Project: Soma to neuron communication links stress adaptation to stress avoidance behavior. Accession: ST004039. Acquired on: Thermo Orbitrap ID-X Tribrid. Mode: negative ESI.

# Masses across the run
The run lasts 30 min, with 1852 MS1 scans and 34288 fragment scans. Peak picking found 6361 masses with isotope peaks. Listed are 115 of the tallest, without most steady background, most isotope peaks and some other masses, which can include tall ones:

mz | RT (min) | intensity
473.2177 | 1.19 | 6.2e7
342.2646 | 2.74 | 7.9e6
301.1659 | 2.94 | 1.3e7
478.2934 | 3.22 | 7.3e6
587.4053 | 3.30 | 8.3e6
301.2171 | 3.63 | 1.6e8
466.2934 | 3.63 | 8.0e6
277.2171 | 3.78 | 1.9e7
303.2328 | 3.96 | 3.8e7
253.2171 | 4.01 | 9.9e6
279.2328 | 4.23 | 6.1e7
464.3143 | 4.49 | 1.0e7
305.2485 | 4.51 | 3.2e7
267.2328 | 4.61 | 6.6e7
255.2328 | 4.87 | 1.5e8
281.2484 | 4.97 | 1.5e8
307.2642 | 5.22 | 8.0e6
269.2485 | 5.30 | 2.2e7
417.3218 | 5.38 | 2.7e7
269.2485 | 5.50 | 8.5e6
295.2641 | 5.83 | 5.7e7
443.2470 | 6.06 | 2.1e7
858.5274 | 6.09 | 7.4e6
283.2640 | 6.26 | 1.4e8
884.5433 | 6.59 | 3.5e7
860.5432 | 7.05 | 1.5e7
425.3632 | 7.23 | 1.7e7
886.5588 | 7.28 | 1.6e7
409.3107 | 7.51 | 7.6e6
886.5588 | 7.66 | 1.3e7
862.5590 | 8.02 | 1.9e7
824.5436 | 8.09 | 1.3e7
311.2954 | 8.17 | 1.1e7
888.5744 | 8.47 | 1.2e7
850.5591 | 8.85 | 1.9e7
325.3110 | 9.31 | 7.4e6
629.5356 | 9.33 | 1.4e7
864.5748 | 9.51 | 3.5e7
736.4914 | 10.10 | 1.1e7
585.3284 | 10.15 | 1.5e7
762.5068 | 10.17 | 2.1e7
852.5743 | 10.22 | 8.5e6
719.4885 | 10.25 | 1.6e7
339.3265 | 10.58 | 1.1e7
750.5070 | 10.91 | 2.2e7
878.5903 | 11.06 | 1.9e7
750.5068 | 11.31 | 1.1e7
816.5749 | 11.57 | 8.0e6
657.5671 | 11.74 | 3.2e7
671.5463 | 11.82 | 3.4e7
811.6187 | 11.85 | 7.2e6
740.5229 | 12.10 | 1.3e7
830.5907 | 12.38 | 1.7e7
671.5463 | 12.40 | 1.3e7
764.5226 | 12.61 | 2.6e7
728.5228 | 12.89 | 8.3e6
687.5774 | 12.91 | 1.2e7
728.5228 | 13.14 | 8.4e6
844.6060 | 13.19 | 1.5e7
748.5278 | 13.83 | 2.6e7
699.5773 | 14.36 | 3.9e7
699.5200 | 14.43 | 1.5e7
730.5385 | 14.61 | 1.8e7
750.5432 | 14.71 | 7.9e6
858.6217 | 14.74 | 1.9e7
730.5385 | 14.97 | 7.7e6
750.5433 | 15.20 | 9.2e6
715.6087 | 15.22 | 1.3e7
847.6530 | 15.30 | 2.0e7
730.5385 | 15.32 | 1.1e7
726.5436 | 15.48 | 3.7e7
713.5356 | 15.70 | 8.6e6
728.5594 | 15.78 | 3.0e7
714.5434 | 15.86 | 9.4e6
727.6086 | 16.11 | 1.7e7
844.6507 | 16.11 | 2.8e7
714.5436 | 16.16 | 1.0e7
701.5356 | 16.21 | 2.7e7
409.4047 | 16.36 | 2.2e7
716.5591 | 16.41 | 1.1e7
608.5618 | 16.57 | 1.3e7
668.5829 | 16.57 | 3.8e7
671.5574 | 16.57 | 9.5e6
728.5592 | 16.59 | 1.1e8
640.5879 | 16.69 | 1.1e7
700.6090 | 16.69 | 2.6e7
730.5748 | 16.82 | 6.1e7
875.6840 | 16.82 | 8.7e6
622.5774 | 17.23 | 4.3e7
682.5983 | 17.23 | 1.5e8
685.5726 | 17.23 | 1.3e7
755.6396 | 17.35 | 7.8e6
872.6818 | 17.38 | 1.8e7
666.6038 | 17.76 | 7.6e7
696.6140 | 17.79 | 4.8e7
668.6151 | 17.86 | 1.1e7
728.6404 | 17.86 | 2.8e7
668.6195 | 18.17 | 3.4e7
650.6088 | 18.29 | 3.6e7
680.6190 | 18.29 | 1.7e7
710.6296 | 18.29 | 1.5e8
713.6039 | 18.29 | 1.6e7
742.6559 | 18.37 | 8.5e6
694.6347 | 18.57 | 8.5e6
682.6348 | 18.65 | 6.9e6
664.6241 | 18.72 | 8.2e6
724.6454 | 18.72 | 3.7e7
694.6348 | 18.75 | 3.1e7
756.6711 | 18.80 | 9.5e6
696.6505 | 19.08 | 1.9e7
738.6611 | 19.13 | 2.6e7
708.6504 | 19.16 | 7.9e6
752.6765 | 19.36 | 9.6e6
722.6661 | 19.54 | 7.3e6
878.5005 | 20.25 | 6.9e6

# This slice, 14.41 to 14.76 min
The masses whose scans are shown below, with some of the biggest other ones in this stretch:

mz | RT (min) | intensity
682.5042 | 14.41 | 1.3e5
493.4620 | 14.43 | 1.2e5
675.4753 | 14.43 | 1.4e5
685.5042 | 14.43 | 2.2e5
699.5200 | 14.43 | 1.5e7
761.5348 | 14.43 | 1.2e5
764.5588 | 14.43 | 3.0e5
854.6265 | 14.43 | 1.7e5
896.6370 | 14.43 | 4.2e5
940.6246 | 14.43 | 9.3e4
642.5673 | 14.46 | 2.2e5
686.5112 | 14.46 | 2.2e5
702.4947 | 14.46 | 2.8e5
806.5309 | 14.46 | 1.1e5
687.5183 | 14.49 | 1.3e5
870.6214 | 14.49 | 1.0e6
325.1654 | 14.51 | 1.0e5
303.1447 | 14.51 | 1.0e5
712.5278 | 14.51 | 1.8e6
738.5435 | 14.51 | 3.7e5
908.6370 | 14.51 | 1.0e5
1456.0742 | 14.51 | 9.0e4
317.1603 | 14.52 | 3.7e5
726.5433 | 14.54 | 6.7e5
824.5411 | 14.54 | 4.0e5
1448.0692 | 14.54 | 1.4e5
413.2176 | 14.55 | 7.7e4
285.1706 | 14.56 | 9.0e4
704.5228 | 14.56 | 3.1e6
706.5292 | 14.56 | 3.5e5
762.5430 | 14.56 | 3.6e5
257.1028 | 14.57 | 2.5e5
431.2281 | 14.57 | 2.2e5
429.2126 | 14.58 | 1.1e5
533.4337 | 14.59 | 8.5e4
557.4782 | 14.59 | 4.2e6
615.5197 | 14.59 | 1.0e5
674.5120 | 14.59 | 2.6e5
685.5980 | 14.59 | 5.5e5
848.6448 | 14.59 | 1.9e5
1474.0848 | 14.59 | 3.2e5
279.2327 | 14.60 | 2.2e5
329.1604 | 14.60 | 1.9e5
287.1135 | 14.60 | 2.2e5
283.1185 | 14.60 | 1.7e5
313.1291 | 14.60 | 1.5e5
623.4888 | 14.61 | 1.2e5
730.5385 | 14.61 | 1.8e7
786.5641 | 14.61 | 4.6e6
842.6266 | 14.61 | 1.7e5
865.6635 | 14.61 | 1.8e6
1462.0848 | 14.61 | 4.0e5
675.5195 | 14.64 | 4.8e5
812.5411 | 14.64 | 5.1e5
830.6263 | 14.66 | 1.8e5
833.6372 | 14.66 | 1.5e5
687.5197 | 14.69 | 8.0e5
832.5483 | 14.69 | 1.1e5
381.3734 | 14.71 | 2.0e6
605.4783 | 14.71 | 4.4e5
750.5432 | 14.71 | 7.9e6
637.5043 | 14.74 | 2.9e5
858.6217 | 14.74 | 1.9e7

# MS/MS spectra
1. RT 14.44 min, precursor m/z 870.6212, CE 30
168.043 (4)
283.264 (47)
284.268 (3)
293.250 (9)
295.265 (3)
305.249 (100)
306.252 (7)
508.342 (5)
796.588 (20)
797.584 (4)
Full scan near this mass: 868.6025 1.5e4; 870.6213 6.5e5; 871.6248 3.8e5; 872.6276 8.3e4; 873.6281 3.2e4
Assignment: phosphatidylcholine; PC 18:0_20:3; C46H86NO8P; [M+CH3COO]-.
Peaks: 796.588 = C45H83NO8P-; 305.249 = C20H33O2-; 283.264 = C18H35O2-

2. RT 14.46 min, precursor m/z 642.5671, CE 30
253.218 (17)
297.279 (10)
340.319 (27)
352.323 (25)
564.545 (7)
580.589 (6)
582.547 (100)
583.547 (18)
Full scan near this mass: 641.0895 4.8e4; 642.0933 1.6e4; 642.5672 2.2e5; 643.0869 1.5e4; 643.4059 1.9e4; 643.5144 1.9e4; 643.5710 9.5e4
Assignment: Likely formula C36H73NO4 ([M+CH3COO]-, ion C38H76NO6-). Confidence 0.98. Likely class: Sphingolipids.
Peaks: 582.547 = C36H72NO4-; 352.323 = C22H42NO2-; 297.279 = C19H37O2-; 253.218 = C16H29O2-

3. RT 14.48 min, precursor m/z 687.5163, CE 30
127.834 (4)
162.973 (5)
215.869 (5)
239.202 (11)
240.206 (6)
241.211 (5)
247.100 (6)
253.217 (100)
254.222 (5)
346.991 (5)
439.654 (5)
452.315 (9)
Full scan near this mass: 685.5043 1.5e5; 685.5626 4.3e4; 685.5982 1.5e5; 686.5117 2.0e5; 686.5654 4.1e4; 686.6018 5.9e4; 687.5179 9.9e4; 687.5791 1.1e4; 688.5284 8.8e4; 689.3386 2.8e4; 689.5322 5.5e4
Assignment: Tentative composition C38H73NO7P-.

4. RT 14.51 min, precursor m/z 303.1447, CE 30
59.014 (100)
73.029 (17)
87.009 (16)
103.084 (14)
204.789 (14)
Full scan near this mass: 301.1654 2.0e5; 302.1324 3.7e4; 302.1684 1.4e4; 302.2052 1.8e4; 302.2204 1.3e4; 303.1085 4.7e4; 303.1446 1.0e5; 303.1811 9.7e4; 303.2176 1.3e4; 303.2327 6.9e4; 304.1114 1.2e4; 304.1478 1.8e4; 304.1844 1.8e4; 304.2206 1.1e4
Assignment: Tentative composition C14H23O7-. Confidence 0.54. The spectrum may be mixed.
Peaks: 87.009 = C3H3O3-; 73.029 = C3H5O2-; 59.014 = C2H3O2-

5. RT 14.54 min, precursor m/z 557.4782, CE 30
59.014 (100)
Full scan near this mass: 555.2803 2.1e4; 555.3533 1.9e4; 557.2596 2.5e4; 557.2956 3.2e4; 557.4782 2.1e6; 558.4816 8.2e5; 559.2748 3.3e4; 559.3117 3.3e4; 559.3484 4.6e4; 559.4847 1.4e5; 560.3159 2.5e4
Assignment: Tentative composition C33H65O6-. Confidence 0.60.
Peaks: 59.014 = C2H3O2-

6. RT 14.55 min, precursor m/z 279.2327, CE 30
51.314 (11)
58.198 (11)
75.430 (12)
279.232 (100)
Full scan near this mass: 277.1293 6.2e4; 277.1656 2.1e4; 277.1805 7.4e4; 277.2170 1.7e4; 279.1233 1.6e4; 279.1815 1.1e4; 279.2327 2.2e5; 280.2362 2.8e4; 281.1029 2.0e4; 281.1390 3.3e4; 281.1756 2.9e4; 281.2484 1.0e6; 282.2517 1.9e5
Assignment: Tentative composition C18H31O2-. This scan alone may not settle the call.

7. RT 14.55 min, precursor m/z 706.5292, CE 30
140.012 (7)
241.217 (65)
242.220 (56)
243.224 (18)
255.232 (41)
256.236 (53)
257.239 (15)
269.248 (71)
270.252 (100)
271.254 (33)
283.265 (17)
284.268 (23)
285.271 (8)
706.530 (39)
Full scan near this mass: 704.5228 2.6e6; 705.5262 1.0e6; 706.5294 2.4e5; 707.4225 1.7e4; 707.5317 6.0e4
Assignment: Tentative composition C38H75NO8P-. The selected precursor is its M+2 isotope peak.

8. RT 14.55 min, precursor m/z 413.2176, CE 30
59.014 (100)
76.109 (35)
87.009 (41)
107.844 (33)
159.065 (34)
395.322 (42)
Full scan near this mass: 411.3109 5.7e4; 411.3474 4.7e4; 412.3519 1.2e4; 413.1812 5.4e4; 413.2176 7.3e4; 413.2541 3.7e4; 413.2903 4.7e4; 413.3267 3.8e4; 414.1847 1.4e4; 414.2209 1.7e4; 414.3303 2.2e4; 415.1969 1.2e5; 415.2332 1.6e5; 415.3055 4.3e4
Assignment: Tentative composition C21H33O8-. Some main peaks are unassigned, so the spectrum may be mixed. The spectrum may be mixed.

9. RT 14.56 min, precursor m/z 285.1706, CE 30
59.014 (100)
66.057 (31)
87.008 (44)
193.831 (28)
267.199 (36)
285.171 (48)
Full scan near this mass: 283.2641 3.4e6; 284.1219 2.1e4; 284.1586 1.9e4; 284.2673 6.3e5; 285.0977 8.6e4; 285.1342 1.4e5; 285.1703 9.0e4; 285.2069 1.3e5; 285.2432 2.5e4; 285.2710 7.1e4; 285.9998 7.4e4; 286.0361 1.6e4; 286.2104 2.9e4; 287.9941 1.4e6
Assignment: Tentative composition C15H25O5-. Confidence 0.90. The spectrum may be mixed.
Peaks: 285.171 = C15H25O5- (precursor); 87.008 = C3H3O3-; 59.014 = C2H3O2-

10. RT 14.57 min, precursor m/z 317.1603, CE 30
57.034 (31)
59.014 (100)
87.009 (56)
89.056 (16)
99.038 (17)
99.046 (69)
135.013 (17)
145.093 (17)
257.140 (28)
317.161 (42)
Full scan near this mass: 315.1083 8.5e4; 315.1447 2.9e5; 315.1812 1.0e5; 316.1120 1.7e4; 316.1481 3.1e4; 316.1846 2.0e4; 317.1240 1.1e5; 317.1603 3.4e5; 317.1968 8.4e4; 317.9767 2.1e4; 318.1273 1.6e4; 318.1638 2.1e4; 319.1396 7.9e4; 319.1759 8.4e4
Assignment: Composition C15H25O7-; not identified further. Confidence 0.92.
Peaks: 317.161 = C15H25O7- (precursor); 257.140 = C13H21O5-; 99.046 = C5H7O2-; 87.009 = C3H3O3-; 59.014 = C2H3O2-; 57.034 = C3H5O-

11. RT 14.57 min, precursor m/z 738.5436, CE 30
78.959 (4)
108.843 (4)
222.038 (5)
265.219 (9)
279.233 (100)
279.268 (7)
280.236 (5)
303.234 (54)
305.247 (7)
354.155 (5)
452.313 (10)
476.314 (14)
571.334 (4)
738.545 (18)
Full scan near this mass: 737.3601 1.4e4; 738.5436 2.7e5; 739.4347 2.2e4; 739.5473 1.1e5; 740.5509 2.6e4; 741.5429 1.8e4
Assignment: Tentative composition C42H77NO7P-.
Peaks: 738.545 = C42H77NO7P- (precursor); 476.314 = C24H47NO6P-; 279.268 = C19H35O-; 279.233 = C18H31O2-; 78.959 = O3P-

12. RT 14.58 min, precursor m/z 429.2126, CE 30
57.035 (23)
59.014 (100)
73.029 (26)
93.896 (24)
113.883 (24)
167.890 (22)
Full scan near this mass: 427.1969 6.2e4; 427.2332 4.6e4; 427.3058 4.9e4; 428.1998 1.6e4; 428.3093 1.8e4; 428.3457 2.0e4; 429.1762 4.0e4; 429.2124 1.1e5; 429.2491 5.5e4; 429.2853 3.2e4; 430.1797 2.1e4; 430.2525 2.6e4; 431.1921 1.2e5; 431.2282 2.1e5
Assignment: Tentative composition C21H33O9-. This scan alone may not settle the call. Confidence 0.81. The spectrum may be mixed.
Peaks: 73.029 = C3H5O2-; 59.014 = C2H3O2-; 57.035 = C3H5O-

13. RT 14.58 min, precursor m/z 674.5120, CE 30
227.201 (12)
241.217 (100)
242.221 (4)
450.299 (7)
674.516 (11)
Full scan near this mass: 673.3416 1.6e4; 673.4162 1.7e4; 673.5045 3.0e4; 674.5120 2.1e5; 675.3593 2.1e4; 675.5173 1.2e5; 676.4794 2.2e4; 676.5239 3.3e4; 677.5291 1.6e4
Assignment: Likely formula C37H74NO7P ([M-H]-, ion C37H73NO7P-). Confidence 0.97. Likely class: Glycerophospholipids.
Peaks: 674.516 = C37H73NO7P- (precursor); 450.299 = C22H45NO6P-; 241.217 = C15H29O2-; 227.201 = C14H27O2-

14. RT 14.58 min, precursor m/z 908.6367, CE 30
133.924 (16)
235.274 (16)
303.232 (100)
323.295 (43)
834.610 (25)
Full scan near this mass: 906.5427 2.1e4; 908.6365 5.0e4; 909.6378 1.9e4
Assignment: Likely formula C49H88NO8P ([M+CH3COO]-, ion C51H91NO10P-).

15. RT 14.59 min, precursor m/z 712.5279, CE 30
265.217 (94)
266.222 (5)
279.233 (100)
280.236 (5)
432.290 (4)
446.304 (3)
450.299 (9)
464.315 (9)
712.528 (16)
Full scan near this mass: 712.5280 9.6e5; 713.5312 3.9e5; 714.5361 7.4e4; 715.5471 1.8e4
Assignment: Tentative composition C40H75NO7P-.
Peaks: 712.528 = C40H75NO7P- (precursor); 464.315 = C23H47NO6P-; 450.299 = C22H45NO6P-; 279.233 = C18H31O2-; 265.217 = C17H29O2-

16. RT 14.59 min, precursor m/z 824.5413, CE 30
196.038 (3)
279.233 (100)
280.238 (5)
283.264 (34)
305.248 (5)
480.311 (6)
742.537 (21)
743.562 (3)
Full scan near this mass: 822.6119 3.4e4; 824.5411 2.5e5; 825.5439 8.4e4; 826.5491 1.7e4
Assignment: Tentative composition C43H80NNaO10P-. Another ion of the same compound would help confirm this. Confidence 0.53.
Peaks: 480.311 = C23H47NO7P-; 305.248 = C20H33O2-; 283.264 = C18H35O2-; 279.233 = C18H31O2-

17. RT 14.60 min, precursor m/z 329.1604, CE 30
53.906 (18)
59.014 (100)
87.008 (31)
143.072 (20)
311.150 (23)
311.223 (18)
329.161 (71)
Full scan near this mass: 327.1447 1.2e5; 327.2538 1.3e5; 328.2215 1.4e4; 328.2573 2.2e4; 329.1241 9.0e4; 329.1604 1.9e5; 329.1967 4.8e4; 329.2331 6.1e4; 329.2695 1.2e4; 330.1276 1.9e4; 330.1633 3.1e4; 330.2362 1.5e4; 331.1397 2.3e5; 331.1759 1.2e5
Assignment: Tentative composition C16H25O7-. This scan alone may not settle the call. Confidence 0.88. The spectrum may be mixed.
Peaks: 329.161 = C16H25O7- (precursor); 311.150 = C16H23O6-; 87.008 = C3H3O3-; 59.014 = C2H3O2-

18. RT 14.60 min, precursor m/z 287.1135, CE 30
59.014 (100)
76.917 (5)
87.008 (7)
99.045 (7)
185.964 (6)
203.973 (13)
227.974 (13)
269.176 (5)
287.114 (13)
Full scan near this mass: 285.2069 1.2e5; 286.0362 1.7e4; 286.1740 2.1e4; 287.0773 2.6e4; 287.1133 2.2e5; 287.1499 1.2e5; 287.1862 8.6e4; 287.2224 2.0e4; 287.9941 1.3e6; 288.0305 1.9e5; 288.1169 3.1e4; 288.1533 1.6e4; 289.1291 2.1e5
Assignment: Tentative composition C13H19O7-. Confidence 0.56. The spectrum may be mixed.
Peaks: 287.114 = C13H19O7- (precursor); 99.045 = C5H7O2-; 87.008 = C3H3O3-; 59.014 = C2H3O2-

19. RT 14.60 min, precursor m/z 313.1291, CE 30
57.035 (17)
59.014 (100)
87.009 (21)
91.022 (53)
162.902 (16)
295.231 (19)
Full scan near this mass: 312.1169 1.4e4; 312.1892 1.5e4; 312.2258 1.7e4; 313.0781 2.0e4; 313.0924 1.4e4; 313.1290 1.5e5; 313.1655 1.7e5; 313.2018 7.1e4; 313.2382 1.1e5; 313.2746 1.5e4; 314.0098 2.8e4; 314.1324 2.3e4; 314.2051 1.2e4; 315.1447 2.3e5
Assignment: Tentative composition C15H21O7-. This scan alone may not settle the call. Confidence 0.71. The spectrum may be mixed.
Peaks: 87.009 = C3H3O3-; 59.014 = C2H3O2-; 57.035 = C3H5O-

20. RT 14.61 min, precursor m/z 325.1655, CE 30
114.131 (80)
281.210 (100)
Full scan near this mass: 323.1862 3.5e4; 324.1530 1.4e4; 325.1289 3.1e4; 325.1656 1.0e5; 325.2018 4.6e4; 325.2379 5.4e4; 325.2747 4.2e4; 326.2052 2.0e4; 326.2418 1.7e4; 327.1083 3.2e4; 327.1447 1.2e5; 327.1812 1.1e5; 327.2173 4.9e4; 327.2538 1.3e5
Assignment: Tentative composition C17H25O6-. This scan alone may not settle the call. The spectrum may be mixed.

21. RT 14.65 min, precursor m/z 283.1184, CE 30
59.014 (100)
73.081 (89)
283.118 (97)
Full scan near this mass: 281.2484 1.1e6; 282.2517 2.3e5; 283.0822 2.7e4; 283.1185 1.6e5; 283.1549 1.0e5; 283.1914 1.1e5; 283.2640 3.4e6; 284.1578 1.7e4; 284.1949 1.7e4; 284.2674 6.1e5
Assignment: Tentative composition C14H19O6-. This scan alone may not settle the call. Confidence 0.86. The spectrum may be mixed.
Peaks: 283.118 = C14H19O6- (precursor); 59.014 = C2H3O2-

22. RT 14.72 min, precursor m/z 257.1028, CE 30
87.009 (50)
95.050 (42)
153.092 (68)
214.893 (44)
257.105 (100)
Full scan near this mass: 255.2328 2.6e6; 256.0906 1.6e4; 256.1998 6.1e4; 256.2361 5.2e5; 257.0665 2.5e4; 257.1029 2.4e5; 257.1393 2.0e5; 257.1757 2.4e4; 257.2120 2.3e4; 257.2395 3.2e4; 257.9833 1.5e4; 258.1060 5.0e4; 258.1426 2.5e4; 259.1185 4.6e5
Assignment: Composition C12H17O6-; not identified further. Confidence 0.92.
Peaks: 257.105 = C12H17O6- (precursor); 153.092 = C9H13O2-; 95.050 = C6H7O-; 87.009 = C3H3O3-

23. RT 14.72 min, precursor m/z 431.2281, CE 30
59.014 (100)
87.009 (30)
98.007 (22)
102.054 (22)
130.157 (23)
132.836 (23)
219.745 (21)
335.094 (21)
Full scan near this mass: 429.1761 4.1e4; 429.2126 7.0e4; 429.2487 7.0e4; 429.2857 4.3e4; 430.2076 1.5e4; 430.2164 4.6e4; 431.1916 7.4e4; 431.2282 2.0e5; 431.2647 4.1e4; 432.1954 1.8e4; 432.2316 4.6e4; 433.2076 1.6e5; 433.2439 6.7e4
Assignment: Composition C21H35O9-; not identified further. This scan alone may not settle the call.

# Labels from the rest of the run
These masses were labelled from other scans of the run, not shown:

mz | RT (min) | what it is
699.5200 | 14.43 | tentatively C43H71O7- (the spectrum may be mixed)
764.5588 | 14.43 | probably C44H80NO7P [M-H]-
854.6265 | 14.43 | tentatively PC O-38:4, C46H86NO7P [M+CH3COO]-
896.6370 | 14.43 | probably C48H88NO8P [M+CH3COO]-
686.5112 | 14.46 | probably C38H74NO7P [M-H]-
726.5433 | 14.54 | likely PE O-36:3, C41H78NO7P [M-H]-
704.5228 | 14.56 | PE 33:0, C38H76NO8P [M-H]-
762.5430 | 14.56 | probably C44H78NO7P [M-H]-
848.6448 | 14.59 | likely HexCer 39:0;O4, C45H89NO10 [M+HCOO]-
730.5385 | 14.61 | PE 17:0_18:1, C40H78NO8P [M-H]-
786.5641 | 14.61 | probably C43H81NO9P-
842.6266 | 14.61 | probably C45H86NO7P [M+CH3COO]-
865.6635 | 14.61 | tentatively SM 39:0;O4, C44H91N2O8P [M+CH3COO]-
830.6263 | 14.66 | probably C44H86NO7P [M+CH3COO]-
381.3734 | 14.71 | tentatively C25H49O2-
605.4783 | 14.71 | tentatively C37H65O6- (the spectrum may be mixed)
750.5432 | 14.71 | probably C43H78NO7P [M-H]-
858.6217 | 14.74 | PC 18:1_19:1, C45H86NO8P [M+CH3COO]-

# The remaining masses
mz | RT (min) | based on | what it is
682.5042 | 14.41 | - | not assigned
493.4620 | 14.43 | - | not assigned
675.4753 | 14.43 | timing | probably [M+Cl]- of the molecule that gives 699.5200 (tentatively C41H68O5)
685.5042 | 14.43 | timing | probably [M+HCOO]- of the molecule that gives 699.5200 (tentatively C41H68O5)
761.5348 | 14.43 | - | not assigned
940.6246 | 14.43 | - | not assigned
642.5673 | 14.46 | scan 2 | probably C36H73NO4 [M+CH3COO]-
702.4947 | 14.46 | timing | probably [M+NO3]- of the molecule that gives 699.5200 (tentatively C41H68O5)
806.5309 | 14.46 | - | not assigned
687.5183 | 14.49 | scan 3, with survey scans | probably an isotope peak of 686.5112
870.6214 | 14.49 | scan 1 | PC 18:0_20:3, C46H86NO8P [M+CH3COO]-
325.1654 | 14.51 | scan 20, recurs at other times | tentatively C17H25O6- (the spectrum may be mixed) (perhaps background, or a peak's tail)
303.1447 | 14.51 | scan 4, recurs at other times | tentatively C14H23O7- (the spectrum may be mixed) (perhaps background, or a peak's tail)
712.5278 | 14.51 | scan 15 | tentatively C40H75NO7P-
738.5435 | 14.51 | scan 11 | tentatively C42H77NO7P-
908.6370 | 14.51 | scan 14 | probably C49H88NO8P [M+CH3COO]-
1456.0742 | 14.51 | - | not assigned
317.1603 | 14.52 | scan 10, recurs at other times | C15H25O7- (perhaps background, or a peak's tail)
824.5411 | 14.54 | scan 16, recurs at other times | tentatively C43H80NNaO10P- (perhaps background, or a peak's tail)
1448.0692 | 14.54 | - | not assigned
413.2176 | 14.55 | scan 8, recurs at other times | tentatively C21H33O8- (the spectrum may be mixed) (perhaps background, or a peak's tail)
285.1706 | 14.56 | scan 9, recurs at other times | tentatively C15H25O5- (the spectrum may be mixed) (perhaps background, or a peak's tail)
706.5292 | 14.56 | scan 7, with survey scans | probably an isotope peak of 704.5228
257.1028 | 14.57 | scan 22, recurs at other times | C12H17O6- (perhaps background, or a peak's tail)
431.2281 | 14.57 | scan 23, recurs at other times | probably C21H35O9- (perhaps background, or a peak's tail)
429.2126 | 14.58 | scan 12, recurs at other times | tentatively C21H33O9- (the spectrum may be mixed) (perhaps background, or a peak's tail)
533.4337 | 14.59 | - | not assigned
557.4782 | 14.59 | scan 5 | tentatively C33H65O6-
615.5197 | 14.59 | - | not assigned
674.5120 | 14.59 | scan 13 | probably C37H74NO7P [M-H]-
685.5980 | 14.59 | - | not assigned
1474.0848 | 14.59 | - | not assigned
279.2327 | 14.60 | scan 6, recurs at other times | tentatively C18H31O2- (perhaps background, or a peak's tail)
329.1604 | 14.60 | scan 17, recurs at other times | tentatively C16H25O7- (the spectrum may be mixed) (perhaps background, or a peak's tail)
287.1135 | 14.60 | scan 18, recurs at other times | tentatively C13H19O7- (the spectrum may be mixed) (perhaps background, or a peak's tail)
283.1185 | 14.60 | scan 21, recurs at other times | tentatively C14H19O6- (the spectrum may be mixed) (perhaps background, or a peak's tail)
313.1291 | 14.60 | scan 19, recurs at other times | tentatively C15H21O7- (the spectrum may be mixed) (perhaps background, or a peak's tail)
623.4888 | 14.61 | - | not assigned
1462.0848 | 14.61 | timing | probably [2M-H]- of the molecule that gives 730.5385 (PE 17:0_18:1)
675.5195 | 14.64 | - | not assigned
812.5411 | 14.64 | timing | probably [M-H+CH3COONa]- of the molecule that gives 730.5385 (PE 17:0_18:1)
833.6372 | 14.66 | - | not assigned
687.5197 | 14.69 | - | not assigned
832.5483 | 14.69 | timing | probably [M-H+CH3COONa]- of the molecule that gives 750.5432 (C43H78NO7P)
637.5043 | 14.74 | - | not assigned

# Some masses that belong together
- At 14.43 min, 4 masses probably come from one molecule, C41H68O5: 699.5200 [M+CH3COO]-, 685.5042 [M+HCOO]-, 675.4753 [M+Cl]- and 702.4947 [M+NO3]-.
- At 14.61 min, 3 masses probably come from one molecule, PE 17:0_18:1 (C40H78NO8P): 730.5385 [M-H]-, 812.5411 [M-H+CH3COONa]- and 1462.0848 [2M-H]-.
- At 14.71 min, 2 masses probably come from one molecule, C43H78NO7P: 750.5432 [M-H]- and 832.5483 [M-H+CH3COONa]-.